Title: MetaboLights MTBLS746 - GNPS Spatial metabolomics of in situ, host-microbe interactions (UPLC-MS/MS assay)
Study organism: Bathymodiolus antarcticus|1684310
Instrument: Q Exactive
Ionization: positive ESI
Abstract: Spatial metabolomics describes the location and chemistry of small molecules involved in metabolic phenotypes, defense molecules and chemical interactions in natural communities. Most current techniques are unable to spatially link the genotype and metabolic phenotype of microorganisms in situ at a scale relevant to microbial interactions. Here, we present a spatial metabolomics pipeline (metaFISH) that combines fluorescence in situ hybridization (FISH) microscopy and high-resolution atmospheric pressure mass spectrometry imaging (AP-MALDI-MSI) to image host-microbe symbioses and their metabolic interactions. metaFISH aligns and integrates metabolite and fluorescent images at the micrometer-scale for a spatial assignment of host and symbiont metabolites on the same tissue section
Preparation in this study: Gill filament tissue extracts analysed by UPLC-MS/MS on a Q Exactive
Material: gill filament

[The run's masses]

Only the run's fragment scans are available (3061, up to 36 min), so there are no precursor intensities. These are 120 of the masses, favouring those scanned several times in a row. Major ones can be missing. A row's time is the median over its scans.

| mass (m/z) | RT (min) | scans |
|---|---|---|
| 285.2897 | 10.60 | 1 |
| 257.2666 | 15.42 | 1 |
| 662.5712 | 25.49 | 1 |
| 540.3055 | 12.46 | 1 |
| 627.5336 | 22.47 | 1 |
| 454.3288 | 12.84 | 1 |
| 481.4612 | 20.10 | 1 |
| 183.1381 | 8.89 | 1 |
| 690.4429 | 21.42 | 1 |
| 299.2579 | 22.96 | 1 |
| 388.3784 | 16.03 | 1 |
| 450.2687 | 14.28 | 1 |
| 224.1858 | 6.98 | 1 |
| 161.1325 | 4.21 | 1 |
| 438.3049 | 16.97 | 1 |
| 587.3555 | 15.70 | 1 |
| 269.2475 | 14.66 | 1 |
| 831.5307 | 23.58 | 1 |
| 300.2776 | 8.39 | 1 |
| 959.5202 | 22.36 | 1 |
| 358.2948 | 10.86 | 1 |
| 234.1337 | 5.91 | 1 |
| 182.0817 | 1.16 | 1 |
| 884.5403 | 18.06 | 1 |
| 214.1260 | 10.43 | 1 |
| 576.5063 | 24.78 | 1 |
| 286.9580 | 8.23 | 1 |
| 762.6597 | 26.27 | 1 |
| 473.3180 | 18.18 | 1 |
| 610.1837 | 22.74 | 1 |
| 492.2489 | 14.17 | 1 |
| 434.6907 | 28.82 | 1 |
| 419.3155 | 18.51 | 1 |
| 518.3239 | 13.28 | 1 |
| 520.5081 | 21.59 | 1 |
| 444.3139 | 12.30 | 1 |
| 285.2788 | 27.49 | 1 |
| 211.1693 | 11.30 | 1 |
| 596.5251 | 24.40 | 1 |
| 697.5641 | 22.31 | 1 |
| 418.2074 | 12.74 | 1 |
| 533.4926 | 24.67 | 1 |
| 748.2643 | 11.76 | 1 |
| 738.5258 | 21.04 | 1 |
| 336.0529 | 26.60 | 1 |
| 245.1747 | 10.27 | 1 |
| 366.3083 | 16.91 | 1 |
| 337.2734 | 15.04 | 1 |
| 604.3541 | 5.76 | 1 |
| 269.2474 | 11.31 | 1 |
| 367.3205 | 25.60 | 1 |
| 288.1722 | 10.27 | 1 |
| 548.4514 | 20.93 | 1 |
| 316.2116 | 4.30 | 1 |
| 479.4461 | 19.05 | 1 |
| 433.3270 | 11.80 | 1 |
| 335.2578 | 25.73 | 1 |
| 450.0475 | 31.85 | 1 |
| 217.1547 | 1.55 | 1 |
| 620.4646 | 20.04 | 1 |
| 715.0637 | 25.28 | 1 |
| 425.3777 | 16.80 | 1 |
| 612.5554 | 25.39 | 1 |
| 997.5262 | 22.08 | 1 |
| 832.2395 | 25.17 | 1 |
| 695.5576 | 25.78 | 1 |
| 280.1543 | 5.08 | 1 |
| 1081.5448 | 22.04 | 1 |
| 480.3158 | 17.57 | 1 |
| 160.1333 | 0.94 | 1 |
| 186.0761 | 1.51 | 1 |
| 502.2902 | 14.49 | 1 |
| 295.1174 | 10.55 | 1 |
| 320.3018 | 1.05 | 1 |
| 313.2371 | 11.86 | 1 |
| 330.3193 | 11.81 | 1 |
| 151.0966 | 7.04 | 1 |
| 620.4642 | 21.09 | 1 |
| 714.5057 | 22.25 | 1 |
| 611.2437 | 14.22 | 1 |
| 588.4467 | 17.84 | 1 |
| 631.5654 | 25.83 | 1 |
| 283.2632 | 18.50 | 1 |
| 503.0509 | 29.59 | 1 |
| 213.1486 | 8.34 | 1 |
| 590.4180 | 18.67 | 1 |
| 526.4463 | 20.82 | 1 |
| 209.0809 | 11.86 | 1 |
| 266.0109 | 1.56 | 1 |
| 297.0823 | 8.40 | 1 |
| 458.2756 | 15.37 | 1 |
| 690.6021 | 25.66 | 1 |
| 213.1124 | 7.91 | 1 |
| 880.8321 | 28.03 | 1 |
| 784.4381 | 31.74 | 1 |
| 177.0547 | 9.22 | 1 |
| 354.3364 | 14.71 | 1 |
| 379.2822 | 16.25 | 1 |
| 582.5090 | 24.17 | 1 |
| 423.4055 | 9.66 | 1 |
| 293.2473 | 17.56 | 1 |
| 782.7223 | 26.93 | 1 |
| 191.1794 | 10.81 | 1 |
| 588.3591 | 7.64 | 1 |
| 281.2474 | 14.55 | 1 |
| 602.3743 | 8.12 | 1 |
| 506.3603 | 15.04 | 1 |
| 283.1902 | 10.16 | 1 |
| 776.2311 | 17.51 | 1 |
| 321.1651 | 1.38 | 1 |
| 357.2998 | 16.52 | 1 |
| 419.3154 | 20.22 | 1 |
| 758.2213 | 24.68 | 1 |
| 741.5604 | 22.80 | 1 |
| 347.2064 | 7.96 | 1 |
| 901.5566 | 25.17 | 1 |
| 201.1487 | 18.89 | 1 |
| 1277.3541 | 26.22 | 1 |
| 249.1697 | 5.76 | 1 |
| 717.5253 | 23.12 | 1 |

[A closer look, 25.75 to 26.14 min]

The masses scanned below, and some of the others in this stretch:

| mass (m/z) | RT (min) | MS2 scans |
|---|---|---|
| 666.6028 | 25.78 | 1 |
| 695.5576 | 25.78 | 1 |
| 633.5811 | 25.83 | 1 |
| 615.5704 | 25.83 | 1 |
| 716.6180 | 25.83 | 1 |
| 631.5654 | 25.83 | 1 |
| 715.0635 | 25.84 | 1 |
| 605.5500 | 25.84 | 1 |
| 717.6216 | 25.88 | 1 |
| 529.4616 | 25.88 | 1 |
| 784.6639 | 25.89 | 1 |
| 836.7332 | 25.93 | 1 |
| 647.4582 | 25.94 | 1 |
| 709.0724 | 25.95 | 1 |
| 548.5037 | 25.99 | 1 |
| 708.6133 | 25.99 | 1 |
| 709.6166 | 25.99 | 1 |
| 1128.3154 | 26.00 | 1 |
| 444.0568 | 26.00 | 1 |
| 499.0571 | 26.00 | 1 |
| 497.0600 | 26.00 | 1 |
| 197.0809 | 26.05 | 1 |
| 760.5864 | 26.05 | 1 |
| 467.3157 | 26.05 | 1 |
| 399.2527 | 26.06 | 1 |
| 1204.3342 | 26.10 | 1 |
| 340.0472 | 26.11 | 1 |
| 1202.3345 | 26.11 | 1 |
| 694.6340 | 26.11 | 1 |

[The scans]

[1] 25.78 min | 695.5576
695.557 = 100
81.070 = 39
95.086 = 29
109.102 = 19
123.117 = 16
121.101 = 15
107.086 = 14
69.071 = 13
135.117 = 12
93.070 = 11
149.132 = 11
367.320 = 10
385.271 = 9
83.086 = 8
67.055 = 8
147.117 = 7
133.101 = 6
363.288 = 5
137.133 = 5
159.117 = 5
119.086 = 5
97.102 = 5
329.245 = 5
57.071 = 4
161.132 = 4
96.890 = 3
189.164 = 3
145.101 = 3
By mass alone: 161.132 C12H17+, 159.117 C12H15+, 149.132 C11H17+, 147.117 C11H15+, 145.101 C11H13+, 137.133 C10H17+, 135.117 C10H15+, 133.101 C10H13+, 123.117 C9H15+, 121.101 C9H13+, 119.086 C9H11+, 109.102 C8H13+, 107.086 C8H11+, 97.102 C7H13+, 95.086 C7H11+, 93.070 C7H9+, 83.086 C6H11+, 81.070 C6H9+, 69.071 C5H9+, 67.055 C5H7+, 57.071 C4H9+. Tentative formulas, best first: C40H75N2O7+, score 0.22.

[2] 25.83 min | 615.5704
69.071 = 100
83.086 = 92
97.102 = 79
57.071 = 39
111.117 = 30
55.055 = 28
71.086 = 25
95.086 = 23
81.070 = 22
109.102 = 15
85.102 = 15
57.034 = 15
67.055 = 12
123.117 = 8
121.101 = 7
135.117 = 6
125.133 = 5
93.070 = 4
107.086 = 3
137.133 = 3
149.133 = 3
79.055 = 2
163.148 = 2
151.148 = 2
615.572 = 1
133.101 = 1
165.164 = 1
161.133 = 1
Ion formula probably C41H75O3+.
Peaks: 615.572: C41H75O3+ precursor; 135.117: C10H15+; 125.133: C9H17+; 123.117: C9H15+; 121.101: C9H13+; 111.117: C8H15+; 109.102: C8H13+; 97.102: C7H13+; 95.086: C7H11+; 85.102: C6H13+; 83.086: C6H11+; 81.070: C6H9+; 71.086: C5H11+; 69.071: C5H9+; 67.055: C5H7+; 57.071: C4H9+; 57.034: C3H5O+; 55.055: C4H7+

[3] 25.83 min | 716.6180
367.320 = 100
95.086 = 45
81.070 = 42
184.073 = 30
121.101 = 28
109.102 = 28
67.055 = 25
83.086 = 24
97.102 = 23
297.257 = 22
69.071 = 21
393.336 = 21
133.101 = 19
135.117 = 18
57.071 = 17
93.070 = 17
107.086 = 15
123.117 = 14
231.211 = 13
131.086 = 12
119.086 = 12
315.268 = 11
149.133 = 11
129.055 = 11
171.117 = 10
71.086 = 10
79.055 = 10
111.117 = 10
Ion C45H82NO5+, likely [M+NH4]+ of C45H78O5; structure open. Likely class: Glycerolipids.
Peaks: 367.320: C23H43O3+; 297.257: C22H33+; 231.211: C17H27+; 171.117: C13H15+; 149.133: C11H17+; 135.117: C10H15+; 133.101: C10H13+; 131.086: C10H11+; 129.055: C6H9O3+; 123.117: C9H15+; 121.101: C9H13+; 119.086: C9H11+; 111.117: C8H15+; 109.102: C8H13+; 107.086: C8H11+; 97.102: C7H13+; 95.086: C7H11+; 93.070: C7H9+; 83.086: C6H11+; 81.070: C6H9+; 79.055: C6H7+; 71.086: C5H11+; 69.071: C5H9+; 67.055: C5H7+; 57.071: C4H9+

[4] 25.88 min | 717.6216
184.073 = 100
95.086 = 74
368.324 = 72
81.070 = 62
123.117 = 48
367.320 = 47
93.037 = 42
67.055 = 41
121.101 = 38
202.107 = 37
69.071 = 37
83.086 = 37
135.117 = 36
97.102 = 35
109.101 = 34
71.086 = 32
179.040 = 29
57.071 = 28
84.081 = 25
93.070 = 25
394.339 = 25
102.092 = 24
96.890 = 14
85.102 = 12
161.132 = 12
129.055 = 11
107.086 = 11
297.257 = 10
By mass alone: 161.132 C12H17+, 135.117 C10H15+, 129.055 C6H9O3+, 123.117 C9H15+, 121.101 C9H13+, 109.101 C8H13+, 107.086 C8H11+, 102.092 C5H12NO+, 97.102 C7H13+, 95.086 C7H11+, 93.070 C7H9+, 85.102 C6H13+, 84.081 C5H10N+, 83.086 C6H11+, 81.070 C6H9+, 71.086 C5H11+, 69.071 C5H9+, 67.055 C5H7+, 57.071 C4H9+.

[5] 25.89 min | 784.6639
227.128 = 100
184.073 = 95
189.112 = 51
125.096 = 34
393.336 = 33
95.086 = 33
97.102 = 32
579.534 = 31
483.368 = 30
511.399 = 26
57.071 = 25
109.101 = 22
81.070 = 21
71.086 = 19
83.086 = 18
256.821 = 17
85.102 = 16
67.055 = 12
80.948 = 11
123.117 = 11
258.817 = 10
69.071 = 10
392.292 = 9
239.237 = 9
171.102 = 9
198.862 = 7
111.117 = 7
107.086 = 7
By mass alone: 125.096 C8H13O+, 123.117 C9H15+, 111.117 C8H15+, 109.101 C8H13+, 107.086 C8H11+, 97.102 C7H13+, 95.086 C7H11+, 85.102 C6H13+, 83.086 C6H11+, 81.070 C6H9+, 71.086 C5H11+, 69.071 C5H9+, 67.055 C5H7+.

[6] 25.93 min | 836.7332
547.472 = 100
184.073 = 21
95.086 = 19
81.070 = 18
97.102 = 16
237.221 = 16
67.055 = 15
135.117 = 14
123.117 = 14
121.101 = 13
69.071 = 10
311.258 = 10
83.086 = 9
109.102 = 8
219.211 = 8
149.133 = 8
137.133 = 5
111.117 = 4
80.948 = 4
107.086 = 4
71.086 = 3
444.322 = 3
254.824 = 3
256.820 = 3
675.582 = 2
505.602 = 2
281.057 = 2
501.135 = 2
Ion formula probably C51H98NO7+. Likely class: Glycerolipids.
Peaks: 237.221: C16H29O+; 219.211: C16H27+; 149.133: C11H17+; 137.133: C10H17+; 135.117: C10H15+; 123.117: C9H15+; 121.101: C9H13+; 111.117: C8H15+; 109.102: C8H13+; 97.102: C7H13+; 95.086: C7H11+; 83.086: C6H11+; 81.070: C6H9+; 69.071: C5H9+; 67.055: C5H7+

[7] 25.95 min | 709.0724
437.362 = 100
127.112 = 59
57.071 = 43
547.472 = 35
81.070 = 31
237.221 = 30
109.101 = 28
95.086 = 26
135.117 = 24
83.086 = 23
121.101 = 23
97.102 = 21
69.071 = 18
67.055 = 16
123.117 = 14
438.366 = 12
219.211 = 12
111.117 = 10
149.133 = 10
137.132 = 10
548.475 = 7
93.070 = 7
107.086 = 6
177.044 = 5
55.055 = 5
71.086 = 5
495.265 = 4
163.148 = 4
By mass alone: 149.133 C11H17+, 137.132 C10H17+, 135.117 C10H15+, 127.112 C8H15O+, 123.117 C9H15+, 121.101 C9H13+, 111.117 C8H15+, 109.101 C8H13+, 107.086 C8H11+, 97.102 C7H13+, 95.086 C7H11+, 93.070 C7H9+, 83.086 C6H11+, 81.070 C6H9+, 69.071 C5H9+, 67.055 C5H7+.

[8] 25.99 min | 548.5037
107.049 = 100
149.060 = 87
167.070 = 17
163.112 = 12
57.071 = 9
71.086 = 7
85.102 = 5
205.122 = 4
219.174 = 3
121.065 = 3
Likely Irganox 1076, CCCCCCCCCCCCCCCCCCOC(=O)CCc1cc(C(C)(C)C)c(O)c(C(C)(C)C)c1 or a close isomer (C35H62O3, [M+NH4]+). Likely class: Fatty Acyls.
Peaks: 167.070: C9H11O3+; 163.112: C11H15O+; 149.060: C9H9O2+; 107.049: C7H7O+; 85.102: C6H13+; 71.086: C5H11+; 57.071: C4H9+

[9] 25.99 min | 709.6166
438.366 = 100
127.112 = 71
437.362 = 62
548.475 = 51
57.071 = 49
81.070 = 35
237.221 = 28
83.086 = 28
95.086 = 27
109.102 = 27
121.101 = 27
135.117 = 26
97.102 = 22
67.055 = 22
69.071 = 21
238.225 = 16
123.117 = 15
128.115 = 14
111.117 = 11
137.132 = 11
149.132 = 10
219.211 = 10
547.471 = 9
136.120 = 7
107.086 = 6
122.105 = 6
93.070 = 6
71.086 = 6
The ion is C43H82NO6+. Likely class: Glycerolipids. The selected precursor is its M+1 isotope peak.

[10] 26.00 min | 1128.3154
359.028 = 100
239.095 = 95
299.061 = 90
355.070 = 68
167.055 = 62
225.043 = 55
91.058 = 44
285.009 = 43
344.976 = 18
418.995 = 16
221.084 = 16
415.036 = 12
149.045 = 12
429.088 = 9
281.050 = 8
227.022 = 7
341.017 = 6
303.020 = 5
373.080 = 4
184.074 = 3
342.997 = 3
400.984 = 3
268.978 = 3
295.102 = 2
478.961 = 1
Likely siloxane background ion.

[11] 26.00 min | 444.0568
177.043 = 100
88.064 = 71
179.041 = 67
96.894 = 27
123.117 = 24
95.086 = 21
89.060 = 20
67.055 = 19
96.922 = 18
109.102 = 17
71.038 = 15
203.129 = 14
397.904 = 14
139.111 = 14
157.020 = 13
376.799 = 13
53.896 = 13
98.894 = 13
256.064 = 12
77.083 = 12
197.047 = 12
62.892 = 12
By mass alone: 123.117 C9H15+, 109.102 C8H13+, 95.086 C7H11+, 89.060 C4H9O2+, 67.055 C5H7+.

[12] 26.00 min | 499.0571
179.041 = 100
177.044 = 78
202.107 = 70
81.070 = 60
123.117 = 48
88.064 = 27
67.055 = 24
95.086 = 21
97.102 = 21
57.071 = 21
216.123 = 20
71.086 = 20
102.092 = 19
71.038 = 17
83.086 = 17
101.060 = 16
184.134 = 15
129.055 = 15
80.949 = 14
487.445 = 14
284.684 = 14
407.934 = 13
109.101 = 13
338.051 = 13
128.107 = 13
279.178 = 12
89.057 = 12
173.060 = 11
By mass alone: 129.055 C6H9O3+, 123.117 C9H15+, 109.101 C8H13+, 102.092 C5H12NO+, 101.060 C5H9O2+, 97.102 C7H13+, 95.086 C7H11+, 83.086 C6H11+, 81.070 C6H9+, 71.086 C5H11+, 67.055 C5H7+, 57.071 C4H9+. Tentative formulas, best first: C20H20ClN2O9S+, score 0.09.

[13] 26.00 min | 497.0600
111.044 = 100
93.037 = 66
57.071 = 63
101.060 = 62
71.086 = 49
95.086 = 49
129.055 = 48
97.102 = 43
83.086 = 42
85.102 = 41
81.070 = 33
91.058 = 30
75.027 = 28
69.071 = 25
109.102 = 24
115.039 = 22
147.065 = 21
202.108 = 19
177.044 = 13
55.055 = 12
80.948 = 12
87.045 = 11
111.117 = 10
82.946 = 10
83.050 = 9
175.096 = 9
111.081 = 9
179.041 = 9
By mass alone: 129.055 C6H9O3+, 115.039 C5H7O3+, 111.117 C8H15+, 111.081 C7H11O+, 111.044 C6H7O2+, 109.102 C8H13+, 101.060 C5H9O2+, 97.102 C7H13+, 95.086 C7H11+, 87.045 C4H7O2+, 85.102 C6H13+, 83.086 C6H11+, 83.050 C5H7O+, 81.070 C6H9+, 71.086 C5H11+, 69.071 C5H9+.

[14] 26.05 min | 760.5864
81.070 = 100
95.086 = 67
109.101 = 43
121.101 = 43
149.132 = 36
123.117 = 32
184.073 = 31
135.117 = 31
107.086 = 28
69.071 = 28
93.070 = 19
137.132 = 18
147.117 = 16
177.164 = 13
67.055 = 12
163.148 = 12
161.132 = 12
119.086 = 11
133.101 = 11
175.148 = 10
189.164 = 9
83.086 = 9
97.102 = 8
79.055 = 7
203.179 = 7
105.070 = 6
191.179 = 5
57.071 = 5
By mass alone: 163.148 C12H19+, 161.132 C12H17+, 149.132 C11H17+, 147.117 C11H15+, 137.132 C10H17+, 135.117 C10H15+, 133.101 C10H13+, 123.117 C9H15+, 121.101 C9H13+, 119.086 C9H11+, 109.101 C8H13+, 107.086 C8H11+, 105.070 C8H9+, 97.102 C7H13+, 95.086 C7H11+, 93.070 C7H9+, 83.086 C6H11+, 81.070 C6H9+, 79.055 C6H7+, 69.071 C5H9+, 67.055 C5H7+.

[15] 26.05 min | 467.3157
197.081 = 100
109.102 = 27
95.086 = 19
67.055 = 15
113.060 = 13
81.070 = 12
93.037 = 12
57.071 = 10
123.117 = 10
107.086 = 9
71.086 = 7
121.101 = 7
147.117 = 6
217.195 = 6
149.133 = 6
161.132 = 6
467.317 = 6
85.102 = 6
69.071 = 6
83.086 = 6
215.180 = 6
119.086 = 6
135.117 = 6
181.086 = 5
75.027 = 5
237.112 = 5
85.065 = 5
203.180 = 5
Ion formula probably C30H43O4+.
Peaks: 467.317: C30H43O4+ precursor; 217.195: C16H25+; 215.180: C16H23+; 203.180: C15H23+; 197.081: C10H13O4+; 181.086: C10H13O3+; 161.132: C12H17+; 149.133: C11H17+; 147.117: C11H15+; 135.117: C10H15+; 123.117: C9H15+; 121.101: C9H13+; 119.086: C9H11+; 113.060: C6H9O2+; 109.102: C8H13+; 107.086: C8H11+; 95.086: C7H11+; 85.102: C6H13+; 85.065: C5H9O+; 83.086: C6H11+; 81.070: C6H9+; 71.086: C5H11+; 69.071: C5H9+; 67.055: C5H7+; 57.071: C4H9+

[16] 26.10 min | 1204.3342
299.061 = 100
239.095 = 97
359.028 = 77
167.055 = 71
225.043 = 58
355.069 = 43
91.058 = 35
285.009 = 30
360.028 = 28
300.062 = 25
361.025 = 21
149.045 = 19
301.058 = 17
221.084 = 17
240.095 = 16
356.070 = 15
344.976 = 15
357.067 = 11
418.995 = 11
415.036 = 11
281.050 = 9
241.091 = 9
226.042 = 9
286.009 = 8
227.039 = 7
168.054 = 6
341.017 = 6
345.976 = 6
Likely siloxane background ion.

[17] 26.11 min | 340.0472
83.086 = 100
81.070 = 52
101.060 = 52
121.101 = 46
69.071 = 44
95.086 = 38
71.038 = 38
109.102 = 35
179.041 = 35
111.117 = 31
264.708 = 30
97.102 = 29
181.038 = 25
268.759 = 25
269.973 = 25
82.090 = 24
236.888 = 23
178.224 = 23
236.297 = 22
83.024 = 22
By mass alone: 121.101 C9H13+, 111.117 C8H15+, 109.102 C8H13+, 101.060 C5H9O2+, 97.102 C7H13+, 95.086 C7H11+, 83.086 C6H11+, 83.024 C3H3N2O+, 81.070 C6H9+, 69.071 C5H9+.

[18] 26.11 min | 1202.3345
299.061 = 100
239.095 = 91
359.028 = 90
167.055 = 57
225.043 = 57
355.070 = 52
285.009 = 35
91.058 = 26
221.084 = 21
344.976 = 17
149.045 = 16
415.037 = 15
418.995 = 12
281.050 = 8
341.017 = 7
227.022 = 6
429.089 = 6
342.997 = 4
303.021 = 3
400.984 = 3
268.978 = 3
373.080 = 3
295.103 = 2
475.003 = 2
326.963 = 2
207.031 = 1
Likely siloxane background ion.

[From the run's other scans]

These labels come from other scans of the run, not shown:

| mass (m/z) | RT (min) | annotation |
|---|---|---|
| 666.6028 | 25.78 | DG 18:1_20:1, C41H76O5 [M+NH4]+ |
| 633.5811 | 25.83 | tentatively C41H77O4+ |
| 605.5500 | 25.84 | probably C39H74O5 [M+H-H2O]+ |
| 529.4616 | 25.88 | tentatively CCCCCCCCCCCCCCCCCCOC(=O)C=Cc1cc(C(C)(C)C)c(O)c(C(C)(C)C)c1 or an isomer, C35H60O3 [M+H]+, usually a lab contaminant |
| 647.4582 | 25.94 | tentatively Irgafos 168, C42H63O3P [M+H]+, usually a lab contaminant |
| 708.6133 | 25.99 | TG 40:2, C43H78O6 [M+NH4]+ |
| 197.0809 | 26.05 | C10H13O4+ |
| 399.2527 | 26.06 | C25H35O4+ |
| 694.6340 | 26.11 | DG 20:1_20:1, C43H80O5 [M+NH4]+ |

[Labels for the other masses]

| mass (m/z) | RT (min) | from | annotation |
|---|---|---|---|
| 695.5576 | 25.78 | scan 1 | no label |
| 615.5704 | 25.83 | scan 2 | tentatively C41H75O3+ |
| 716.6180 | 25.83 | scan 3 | probably C45H78O5 [M+NH4]+ |
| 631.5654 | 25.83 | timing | probably [M+H-H2O]+ of the molecule that gives 666.6028 (DG 18:1_20:1) |
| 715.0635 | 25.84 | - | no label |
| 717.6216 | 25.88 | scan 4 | no label |
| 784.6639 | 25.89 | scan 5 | no label |
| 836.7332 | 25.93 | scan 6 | tentatively C51H98NO7+ |
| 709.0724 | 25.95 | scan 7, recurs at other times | no label (perhaps background, or a peak's tail) |
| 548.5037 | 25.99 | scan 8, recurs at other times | likely Irganox 1076 or an isomer, C35H62O3 [M+NH4]+, usually a lab contaminant (perhaps background, or a peak's tail) |
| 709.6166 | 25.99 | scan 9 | perhaps an isotope peak of C43H82NO6+ |
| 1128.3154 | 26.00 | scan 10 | probably a siloxane background ion |
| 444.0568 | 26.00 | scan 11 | no label |
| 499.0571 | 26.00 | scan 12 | no label |
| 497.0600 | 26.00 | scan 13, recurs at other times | no label (perhaps background, or a peak's tail) |
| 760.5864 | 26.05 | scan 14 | no label |
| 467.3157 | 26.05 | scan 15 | tentatively C30H43O4+ |
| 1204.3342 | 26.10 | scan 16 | probably a siloxane background ion |
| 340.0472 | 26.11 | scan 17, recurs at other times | no label (perhaps background, or a peak's tail) |
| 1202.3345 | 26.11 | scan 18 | probably a siloxane background ion |

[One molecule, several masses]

- At 25.78 min, 2 masses probably come from one molecule, DG 18:1_20:1 (C41H76O5): 666.6028 [M+NH4]+ and 631.5654 [M+H-H2O]+.